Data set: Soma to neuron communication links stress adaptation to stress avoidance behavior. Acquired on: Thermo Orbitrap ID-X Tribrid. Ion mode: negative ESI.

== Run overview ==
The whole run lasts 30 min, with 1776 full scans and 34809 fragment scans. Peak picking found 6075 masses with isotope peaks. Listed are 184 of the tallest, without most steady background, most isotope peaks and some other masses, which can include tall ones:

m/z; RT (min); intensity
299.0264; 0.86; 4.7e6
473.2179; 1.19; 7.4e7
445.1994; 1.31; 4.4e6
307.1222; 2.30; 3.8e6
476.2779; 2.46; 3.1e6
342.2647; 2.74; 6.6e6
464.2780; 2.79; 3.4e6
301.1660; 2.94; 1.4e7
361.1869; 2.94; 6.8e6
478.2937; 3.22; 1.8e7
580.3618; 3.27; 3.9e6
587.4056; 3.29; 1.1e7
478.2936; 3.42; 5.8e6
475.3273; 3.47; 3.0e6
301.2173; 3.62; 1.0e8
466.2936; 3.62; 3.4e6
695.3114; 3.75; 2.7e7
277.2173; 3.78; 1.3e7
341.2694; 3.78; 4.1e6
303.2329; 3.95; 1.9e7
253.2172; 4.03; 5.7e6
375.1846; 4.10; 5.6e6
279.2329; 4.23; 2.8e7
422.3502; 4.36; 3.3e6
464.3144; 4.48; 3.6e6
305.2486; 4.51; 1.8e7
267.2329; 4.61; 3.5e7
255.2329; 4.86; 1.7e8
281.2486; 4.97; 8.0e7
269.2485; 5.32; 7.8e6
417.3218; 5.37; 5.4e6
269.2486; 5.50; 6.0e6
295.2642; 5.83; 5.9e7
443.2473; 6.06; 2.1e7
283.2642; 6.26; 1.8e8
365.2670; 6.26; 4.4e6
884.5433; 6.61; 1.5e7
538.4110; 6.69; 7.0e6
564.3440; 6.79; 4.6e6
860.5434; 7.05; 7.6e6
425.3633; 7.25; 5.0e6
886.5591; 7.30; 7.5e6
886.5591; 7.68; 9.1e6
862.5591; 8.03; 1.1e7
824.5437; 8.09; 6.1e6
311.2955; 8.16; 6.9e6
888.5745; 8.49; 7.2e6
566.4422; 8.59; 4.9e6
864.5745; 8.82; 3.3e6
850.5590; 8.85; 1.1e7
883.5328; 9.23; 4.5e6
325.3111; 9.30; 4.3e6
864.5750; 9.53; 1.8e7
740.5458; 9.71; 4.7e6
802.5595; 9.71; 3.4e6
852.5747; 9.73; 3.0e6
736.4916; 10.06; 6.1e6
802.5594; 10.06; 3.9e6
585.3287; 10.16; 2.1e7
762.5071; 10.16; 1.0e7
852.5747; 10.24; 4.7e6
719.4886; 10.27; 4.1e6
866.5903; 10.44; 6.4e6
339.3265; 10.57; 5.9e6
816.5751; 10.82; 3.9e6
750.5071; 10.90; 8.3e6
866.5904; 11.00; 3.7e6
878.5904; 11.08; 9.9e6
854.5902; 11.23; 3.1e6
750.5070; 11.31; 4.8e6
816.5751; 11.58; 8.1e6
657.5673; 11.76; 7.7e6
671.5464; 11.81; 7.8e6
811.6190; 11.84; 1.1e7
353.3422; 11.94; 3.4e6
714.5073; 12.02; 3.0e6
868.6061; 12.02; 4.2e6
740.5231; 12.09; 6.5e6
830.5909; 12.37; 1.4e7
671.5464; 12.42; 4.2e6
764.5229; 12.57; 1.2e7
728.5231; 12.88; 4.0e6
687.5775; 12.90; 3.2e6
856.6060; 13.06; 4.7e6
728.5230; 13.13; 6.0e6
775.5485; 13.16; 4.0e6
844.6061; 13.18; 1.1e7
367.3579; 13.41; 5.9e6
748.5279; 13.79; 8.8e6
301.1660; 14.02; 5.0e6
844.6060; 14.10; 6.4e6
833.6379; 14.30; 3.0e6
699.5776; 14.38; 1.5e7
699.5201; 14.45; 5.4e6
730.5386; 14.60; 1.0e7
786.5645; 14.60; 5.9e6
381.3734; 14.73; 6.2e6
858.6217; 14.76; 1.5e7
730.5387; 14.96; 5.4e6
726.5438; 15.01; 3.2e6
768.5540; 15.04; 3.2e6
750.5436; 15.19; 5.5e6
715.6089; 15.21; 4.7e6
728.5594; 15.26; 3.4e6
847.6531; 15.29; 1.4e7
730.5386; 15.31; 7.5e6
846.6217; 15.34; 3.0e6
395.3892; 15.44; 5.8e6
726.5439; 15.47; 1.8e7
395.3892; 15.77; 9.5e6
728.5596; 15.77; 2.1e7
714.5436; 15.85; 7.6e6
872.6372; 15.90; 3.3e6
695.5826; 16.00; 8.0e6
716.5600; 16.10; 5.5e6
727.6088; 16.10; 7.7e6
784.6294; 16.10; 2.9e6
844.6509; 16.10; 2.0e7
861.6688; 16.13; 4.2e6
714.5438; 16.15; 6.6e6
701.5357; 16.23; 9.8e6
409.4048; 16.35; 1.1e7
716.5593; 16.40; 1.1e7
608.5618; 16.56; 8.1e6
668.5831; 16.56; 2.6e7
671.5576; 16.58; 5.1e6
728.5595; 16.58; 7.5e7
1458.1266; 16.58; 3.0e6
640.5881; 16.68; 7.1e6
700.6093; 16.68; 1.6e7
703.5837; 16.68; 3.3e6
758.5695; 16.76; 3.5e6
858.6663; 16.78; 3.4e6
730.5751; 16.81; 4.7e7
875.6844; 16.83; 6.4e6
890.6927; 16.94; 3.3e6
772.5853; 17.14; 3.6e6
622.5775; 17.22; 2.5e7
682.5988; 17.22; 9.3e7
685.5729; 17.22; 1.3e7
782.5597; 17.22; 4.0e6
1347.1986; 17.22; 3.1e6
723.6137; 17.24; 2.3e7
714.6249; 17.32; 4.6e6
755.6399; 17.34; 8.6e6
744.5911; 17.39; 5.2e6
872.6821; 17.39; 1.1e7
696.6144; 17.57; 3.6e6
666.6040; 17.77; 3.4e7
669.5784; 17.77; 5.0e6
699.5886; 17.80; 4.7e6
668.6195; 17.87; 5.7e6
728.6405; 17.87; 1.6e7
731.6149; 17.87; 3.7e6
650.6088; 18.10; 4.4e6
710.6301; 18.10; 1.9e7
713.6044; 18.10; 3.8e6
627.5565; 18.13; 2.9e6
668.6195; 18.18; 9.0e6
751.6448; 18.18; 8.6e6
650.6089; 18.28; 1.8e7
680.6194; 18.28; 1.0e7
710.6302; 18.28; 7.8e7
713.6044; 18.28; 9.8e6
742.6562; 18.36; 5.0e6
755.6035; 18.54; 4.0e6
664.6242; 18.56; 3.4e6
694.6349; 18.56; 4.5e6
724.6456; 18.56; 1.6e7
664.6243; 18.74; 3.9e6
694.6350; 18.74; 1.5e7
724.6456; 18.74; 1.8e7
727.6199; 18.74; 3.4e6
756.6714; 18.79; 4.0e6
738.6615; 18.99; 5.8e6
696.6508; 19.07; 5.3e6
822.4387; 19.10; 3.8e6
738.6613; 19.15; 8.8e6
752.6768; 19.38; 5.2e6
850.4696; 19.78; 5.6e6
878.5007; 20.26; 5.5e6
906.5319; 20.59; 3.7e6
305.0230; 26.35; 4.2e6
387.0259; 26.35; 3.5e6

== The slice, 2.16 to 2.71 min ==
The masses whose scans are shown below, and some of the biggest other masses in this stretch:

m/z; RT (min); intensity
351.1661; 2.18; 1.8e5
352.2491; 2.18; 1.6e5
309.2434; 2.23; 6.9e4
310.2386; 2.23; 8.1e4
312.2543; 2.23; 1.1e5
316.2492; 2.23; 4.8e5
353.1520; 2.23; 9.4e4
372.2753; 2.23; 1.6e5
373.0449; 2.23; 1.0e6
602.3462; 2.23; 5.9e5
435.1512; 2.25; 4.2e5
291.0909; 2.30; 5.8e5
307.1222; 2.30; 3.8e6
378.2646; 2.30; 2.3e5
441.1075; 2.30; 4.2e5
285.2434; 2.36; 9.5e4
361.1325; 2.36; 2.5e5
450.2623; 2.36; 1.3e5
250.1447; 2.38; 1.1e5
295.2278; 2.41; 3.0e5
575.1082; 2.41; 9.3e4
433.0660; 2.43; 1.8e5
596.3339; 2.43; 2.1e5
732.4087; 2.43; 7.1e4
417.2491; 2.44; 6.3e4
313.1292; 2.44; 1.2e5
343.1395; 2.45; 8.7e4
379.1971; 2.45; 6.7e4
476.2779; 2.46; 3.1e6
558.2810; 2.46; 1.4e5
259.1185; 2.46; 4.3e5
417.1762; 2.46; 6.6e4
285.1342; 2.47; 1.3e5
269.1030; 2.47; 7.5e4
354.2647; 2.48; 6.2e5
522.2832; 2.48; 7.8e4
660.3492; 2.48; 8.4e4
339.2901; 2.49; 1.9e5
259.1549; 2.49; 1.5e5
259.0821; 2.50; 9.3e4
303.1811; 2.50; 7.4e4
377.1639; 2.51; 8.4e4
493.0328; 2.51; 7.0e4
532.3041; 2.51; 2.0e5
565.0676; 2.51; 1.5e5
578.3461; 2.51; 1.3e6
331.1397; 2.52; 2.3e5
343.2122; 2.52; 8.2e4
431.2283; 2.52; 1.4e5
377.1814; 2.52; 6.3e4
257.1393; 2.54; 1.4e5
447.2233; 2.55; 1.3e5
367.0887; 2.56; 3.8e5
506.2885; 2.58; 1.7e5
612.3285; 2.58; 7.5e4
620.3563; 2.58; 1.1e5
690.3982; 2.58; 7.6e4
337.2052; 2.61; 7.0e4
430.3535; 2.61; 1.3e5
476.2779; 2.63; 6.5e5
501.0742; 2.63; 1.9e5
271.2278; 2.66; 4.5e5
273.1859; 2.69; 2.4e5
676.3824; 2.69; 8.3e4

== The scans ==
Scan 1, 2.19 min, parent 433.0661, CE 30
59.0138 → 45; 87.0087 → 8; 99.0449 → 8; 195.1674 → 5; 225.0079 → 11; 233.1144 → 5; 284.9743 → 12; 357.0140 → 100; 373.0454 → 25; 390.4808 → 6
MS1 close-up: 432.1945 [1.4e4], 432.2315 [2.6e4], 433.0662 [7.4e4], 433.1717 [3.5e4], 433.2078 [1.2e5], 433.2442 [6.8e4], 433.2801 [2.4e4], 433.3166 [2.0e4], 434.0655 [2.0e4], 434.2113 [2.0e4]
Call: No formula scored well. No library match. The spectrum may be mixed.

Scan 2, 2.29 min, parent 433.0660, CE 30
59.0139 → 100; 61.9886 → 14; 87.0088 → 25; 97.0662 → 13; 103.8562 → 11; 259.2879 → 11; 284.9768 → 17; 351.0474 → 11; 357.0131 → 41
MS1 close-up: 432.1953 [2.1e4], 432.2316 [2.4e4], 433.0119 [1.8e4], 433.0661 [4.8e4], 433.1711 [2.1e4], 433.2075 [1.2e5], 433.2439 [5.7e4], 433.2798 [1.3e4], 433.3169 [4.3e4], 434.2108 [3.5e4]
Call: No formula scored well. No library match. The spectrum may be mixed.

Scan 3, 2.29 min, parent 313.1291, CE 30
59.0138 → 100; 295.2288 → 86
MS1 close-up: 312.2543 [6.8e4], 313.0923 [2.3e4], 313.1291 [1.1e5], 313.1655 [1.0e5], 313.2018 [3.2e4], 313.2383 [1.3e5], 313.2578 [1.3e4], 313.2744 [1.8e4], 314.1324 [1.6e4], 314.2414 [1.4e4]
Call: Best ion formula, uncertain: C15H21O7-. This scan alone may not settle the call. The spectrum may be mixed.

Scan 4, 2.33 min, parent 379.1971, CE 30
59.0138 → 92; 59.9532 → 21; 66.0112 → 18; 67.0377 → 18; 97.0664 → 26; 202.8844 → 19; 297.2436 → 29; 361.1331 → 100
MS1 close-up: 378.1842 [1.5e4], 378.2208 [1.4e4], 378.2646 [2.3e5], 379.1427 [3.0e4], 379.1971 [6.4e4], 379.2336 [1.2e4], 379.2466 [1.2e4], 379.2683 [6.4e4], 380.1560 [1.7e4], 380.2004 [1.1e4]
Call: Best ion formula, uncertain: C17H31O9-. Another ion of the same compound would help confirm this. Much of the strong signal is not assigned to this ion. The spectrum may be mixed.

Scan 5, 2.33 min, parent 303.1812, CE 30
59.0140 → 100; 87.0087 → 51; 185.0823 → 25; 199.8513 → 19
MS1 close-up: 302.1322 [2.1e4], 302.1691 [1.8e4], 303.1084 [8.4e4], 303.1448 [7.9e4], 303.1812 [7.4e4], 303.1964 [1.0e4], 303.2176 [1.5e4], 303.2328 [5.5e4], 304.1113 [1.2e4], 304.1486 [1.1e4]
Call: Best ion formula, uncertain: C15H27O6-. The spectrum may be mixed.

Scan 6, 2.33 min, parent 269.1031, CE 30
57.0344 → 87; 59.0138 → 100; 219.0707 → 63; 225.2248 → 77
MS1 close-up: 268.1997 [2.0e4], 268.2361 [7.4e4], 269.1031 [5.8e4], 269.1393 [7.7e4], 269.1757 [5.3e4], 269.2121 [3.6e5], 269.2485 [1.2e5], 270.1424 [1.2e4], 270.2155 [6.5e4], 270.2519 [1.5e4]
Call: Best ion formula, uncertain: C13H17O6-. The spectrum may be mixed.

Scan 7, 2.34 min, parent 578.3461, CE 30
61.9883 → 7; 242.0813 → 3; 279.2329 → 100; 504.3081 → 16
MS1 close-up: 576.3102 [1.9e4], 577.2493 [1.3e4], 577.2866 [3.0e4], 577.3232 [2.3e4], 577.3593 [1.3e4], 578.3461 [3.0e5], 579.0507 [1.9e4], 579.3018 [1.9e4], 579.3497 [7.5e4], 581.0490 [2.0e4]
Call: Fragments: 504.3081 C25H47NO7P-, 279.2329 C18H31O2-. A weak lead: LPC 18:2, C26H50NO7P, [M+CH3COO]-.

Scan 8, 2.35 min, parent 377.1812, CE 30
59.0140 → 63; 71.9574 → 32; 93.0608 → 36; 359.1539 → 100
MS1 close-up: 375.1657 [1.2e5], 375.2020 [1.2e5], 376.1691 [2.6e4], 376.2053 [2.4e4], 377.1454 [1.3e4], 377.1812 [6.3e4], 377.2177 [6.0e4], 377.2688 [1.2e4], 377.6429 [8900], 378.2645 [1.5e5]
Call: Best ion formula, uncertain: C17H29O9-. This scan alone may not settle the call. Much of the strong signal is not assigned to this ion. The spectrum may be mixed.

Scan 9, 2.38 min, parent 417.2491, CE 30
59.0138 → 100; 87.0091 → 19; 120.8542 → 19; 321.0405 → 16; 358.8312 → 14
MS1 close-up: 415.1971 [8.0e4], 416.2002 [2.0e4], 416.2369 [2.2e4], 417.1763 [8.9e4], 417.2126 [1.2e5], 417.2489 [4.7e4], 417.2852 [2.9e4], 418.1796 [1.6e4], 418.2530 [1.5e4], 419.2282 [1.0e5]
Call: Best ion formula, uncertain: C21H37O8-. The spectrum may be mixed.

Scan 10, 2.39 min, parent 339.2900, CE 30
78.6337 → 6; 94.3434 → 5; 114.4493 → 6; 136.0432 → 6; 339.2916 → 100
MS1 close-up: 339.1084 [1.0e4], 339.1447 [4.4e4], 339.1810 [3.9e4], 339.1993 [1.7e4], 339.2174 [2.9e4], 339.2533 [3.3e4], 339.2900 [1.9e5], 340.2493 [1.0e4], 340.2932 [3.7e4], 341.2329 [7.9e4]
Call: Best ion formula, uncertain: C21H39O3-. This scan alone may not settle the call.

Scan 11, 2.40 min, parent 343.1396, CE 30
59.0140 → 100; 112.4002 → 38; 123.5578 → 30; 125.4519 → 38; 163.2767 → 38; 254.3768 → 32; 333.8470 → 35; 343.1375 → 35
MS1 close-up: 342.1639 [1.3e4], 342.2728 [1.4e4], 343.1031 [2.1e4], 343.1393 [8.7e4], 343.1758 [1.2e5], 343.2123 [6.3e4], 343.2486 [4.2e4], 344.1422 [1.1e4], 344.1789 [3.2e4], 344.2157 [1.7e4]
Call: The ion is C16H23O8-. This scan alone may not settle the call. Much of the strong signal is not assigned to this ion. The spectrum may be mixed.

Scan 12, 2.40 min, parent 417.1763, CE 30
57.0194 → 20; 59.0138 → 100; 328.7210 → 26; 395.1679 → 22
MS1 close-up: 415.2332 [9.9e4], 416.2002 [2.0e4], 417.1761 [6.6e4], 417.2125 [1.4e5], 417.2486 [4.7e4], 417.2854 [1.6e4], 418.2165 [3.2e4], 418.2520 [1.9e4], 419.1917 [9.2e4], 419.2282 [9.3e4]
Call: Best ion formula, uncertain: C19H29O10-. The spectrum may be mixed.

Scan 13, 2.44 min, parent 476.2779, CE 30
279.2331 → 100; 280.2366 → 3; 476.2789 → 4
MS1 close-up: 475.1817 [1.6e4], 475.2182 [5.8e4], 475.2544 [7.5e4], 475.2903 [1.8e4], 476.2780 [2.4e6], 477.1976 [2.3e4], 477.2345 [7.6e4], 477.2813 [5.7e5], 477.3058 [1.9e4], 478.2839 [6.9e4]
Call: Lipid: LPE 18:2 (C23H44NO7P, [M-H]-).

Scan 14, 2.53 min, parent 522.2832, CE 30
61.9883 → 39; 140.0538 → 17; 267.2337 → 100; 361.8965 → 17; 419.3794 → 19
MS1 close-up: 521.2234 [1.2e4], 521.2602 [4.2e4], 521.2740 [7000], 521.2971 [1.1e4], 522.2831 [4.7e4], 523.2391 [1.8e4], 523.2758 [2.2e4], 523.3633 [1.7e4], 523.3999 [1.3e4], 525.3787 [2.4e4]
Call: Elutes with scan 13, and together they fit one molecule, C23H44NO7P, as [M-H]- there and [M+HCOO]- here. So this ion is probably C24H45NO9P-.

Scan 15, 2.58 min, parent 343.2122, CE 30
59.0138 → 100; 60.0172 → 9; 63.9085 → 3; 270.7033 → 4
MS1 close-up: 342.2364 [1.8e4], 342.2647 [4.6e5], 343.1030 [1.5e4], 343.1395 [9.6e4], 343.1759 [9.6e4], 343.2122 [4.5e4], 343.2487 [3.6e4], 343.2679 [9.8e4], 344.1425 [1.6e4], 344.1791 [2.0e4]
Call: The ion is C18H31O6-.

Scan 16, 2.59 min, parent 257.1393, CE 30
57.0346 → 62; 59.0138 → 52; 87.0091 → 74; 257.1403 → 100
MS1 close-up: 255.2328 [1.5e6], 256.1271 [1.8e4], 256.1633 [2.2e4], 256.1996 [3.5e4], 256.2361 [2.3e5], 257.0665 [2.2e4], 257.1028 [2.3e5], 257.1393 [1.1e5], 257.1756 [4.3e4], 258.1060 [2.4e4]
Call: The ion is C13H21O5-.

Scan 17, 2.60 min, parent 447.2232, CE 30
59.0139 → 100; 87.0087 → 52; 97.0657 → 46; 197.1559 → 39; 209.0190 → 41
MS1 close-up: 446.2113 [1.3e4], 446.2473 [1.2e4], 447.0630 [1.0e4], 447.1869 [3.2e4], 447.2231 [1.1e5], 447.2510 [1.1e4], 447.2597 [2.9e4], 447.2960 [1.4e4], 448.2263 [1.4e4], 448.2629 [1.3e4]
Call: The ion is C21H35O10-.

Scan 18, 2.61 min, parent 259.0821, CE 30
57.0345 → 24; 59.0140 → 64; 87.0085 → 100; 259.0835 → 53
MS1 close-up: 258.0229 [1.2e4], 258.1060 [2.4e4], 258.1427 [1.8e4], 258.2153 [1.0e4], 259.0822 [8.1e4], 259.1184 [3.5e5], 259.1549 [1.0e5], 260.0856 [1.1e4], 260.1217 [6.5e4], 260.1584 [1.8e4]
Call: The ion is C11H15O7-.

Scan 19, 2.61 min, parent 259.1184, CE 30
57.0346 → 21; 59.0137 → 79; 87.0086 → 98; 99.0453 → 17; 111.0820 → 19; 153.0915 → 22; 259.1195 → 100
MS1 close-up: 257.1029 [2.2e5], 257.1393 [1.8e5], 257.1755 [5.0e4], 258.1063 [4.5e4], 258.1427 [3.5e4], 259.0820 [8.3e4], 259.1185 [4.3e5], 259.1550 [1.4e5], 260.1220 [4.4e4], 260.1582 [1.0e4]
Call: The ion is C12H19O6-.

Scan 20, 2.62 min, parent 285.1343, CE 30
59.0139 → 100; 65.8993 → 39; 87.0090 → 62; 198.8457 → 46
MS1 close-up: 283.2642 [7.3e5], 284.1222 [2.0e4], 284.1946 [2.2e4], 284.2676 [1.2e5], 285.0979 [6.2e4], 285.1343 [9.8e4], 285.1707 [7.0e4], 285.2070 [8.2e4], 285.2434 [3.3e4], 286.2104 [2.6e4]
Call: The ion is C14H21O6-.

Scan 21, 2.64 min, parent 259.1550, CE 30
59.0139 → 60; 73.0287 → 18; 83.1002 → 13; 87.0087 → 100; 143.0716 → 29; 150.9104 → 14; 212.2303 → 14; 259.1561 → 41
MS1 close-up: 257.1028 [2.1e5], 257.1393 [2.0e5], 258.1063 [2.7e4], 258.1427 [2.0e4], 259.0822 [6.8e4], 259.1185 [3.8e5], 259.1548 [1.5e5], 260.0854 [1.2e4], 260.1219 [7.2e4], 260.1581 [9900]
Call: The ion is C13H23O5-.

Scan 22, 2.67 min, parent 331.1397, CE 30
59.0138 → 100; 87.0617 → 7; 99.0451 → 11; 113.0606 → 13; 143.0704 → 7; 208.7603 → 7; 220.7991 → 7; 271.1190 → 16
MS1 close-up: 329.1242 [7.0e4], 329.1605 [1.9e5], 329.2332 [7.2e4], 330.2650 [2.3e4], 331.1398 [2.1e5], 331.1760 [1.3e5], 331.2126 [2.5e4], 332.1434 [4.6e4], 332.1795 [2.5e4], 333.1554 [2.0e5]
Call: Peaks explained: 271.1190 C13H19O6-, 113.0606 C6H9O2-, 99.0451 C5H7O2-, 59.0138 C2H3O2-. The ion is C15H23O8-.

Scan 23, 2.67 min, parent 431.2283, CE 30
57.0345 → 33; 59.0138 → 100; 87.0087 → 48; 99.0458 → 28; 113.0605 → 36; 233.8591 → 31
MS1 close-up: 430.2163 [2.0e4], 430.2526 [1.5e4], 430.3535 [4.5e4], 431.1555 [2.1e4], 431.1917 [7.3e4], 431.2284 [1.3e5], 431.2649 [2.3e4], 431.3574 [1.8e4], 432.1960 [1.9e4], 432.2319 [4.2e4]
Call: Peaks explained: 113.0605 C6H9O2-, 87.0087 C3H3O3-, 59.0138 C2H3O2-, 57.0345 C3H5O-. The ion is C21H35O9-.

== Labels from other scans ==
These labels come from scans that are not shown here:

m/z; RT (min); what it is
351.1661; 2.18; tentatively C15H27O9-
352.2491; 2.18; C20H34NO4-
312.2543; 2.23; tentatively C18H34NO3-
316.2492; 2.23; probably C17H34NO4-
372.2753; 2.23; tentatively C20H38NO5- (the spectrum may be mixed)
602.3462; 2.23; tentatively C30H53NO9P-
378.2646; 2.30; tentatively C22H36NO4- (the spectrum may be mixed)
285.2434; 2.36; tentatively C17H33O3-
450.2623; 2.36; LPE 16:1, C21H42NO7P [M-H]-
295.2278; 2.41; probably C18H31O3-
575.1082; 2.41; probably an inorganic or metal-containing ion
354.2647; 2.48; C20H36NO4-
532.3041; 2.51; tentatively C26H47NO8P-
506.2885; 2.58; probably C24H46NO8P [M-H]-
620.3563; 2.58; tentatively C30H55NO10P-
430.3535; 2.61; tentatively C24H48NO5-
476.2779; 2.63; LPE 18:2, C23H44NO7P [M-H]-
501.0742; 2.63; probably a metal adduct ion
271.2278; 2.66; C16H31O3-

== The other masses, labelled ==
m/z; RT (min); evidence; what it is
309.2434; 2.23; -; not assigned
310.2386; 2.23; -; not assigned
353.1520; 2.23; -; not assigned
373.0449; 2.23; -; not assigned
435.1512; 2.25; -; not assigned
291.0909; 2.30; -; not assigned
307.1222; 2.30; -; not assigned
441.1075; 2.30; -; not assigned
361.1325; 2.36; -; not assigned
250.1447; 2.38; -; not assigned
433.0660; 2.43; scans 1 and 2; not assigned
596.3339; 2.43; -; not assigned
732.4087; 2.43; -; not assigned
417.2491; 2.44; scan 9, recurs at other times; tentatively C21H37O8- (the spectrum may be mixed) (perhaps background, or a peak's tail)
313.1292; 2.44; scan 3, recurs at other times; tentatively C15H21O7- (the spectrum may be mixed) (perhaps background, or a peak's tail)
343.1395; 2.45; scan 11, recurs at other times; probably C16H23O8- (the spectrum may be mixed) (perhaps background, or a peak's tail)
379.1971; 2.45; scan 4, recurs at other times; tentatively C17H31O9- (the spectrum may be mixed) (perhaps background, or a peak's tail)
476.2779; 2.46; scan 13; LPE 18:2, C23H44NO7P [M-H]-
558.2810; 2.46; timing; probably [M-H+CH3COONa]- of the molecule that gives 476.2779 (LPE 18:2)
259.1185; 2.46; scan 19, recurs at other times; C12H19O6- (perhaps background, or a peak's tail)
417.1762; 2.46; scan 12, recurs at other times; tentatively C19H29O10- (the spectrum may be mixed) (perhaps background, or a peak's tail)
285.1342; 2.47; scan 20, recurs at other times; C14H21O6- (perhaps background, or a peak's tail)
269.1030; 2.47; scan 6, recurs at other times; tentatively C13H17O6- (the spectrum may be mixed) (perhaps background, or a peak's tail)
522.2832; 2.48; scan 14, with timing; probably [M+HCOO]- of the molecule that gives 476.2779 (LPE 18:2)
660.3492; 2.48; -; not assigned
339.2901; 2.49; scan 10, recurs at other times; tentatively C21H39O3- (perhaps background, or a peak's tail)
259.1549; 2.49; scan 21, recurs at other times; C13H23O5- (perhaps background, or a peak's tail)
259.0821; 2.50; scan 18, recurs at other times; C11H15O7- (perhaps background, or a peak's tail)
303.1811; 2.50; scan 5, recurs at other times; tentatively C15H27O6- (the spectrum may be mixed) (perhaps background, or a peak's tail)
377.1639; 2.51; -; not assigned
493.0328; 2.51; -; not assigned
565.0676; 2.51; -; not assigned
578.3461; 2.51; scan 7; tentatively LPC 18:2, C26H50NO7P [M+CH3COO]-
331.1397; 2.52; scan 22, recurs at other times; C15H23O8- (perhaps background, or a peak's tail)
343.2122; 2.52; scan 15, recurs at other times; C18H31O6- (perhaps background, or a peak's tail)
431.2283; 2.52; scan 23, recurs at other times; C21H35O9- (perhaps background, or a peak's tail)
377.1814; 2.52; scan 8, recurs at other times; tentatively C17H29O9- (the spectrum may be mixed) (perhaps background, or a peak's tail)
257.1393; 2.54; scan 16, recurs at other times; C13H21O5- (perhaps background, or a peak's tail)
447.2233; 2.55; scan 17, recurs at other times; C21H35O10- (perhaps background, or a peak's tail)
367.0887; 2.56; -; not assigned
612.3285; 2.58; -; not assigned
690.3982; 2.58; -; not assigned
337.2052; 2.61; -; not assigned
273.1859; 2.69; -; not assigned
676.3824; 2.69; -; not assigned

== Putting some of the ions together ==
- At 2.46 min, 3 masses probably come from one molecule, LPE 18:2 (C23H44NO7P): 476.2779 [M-H]-, 522.2832 [M+HCOO]- and 558.2810 [M-H+CH3COONa]-.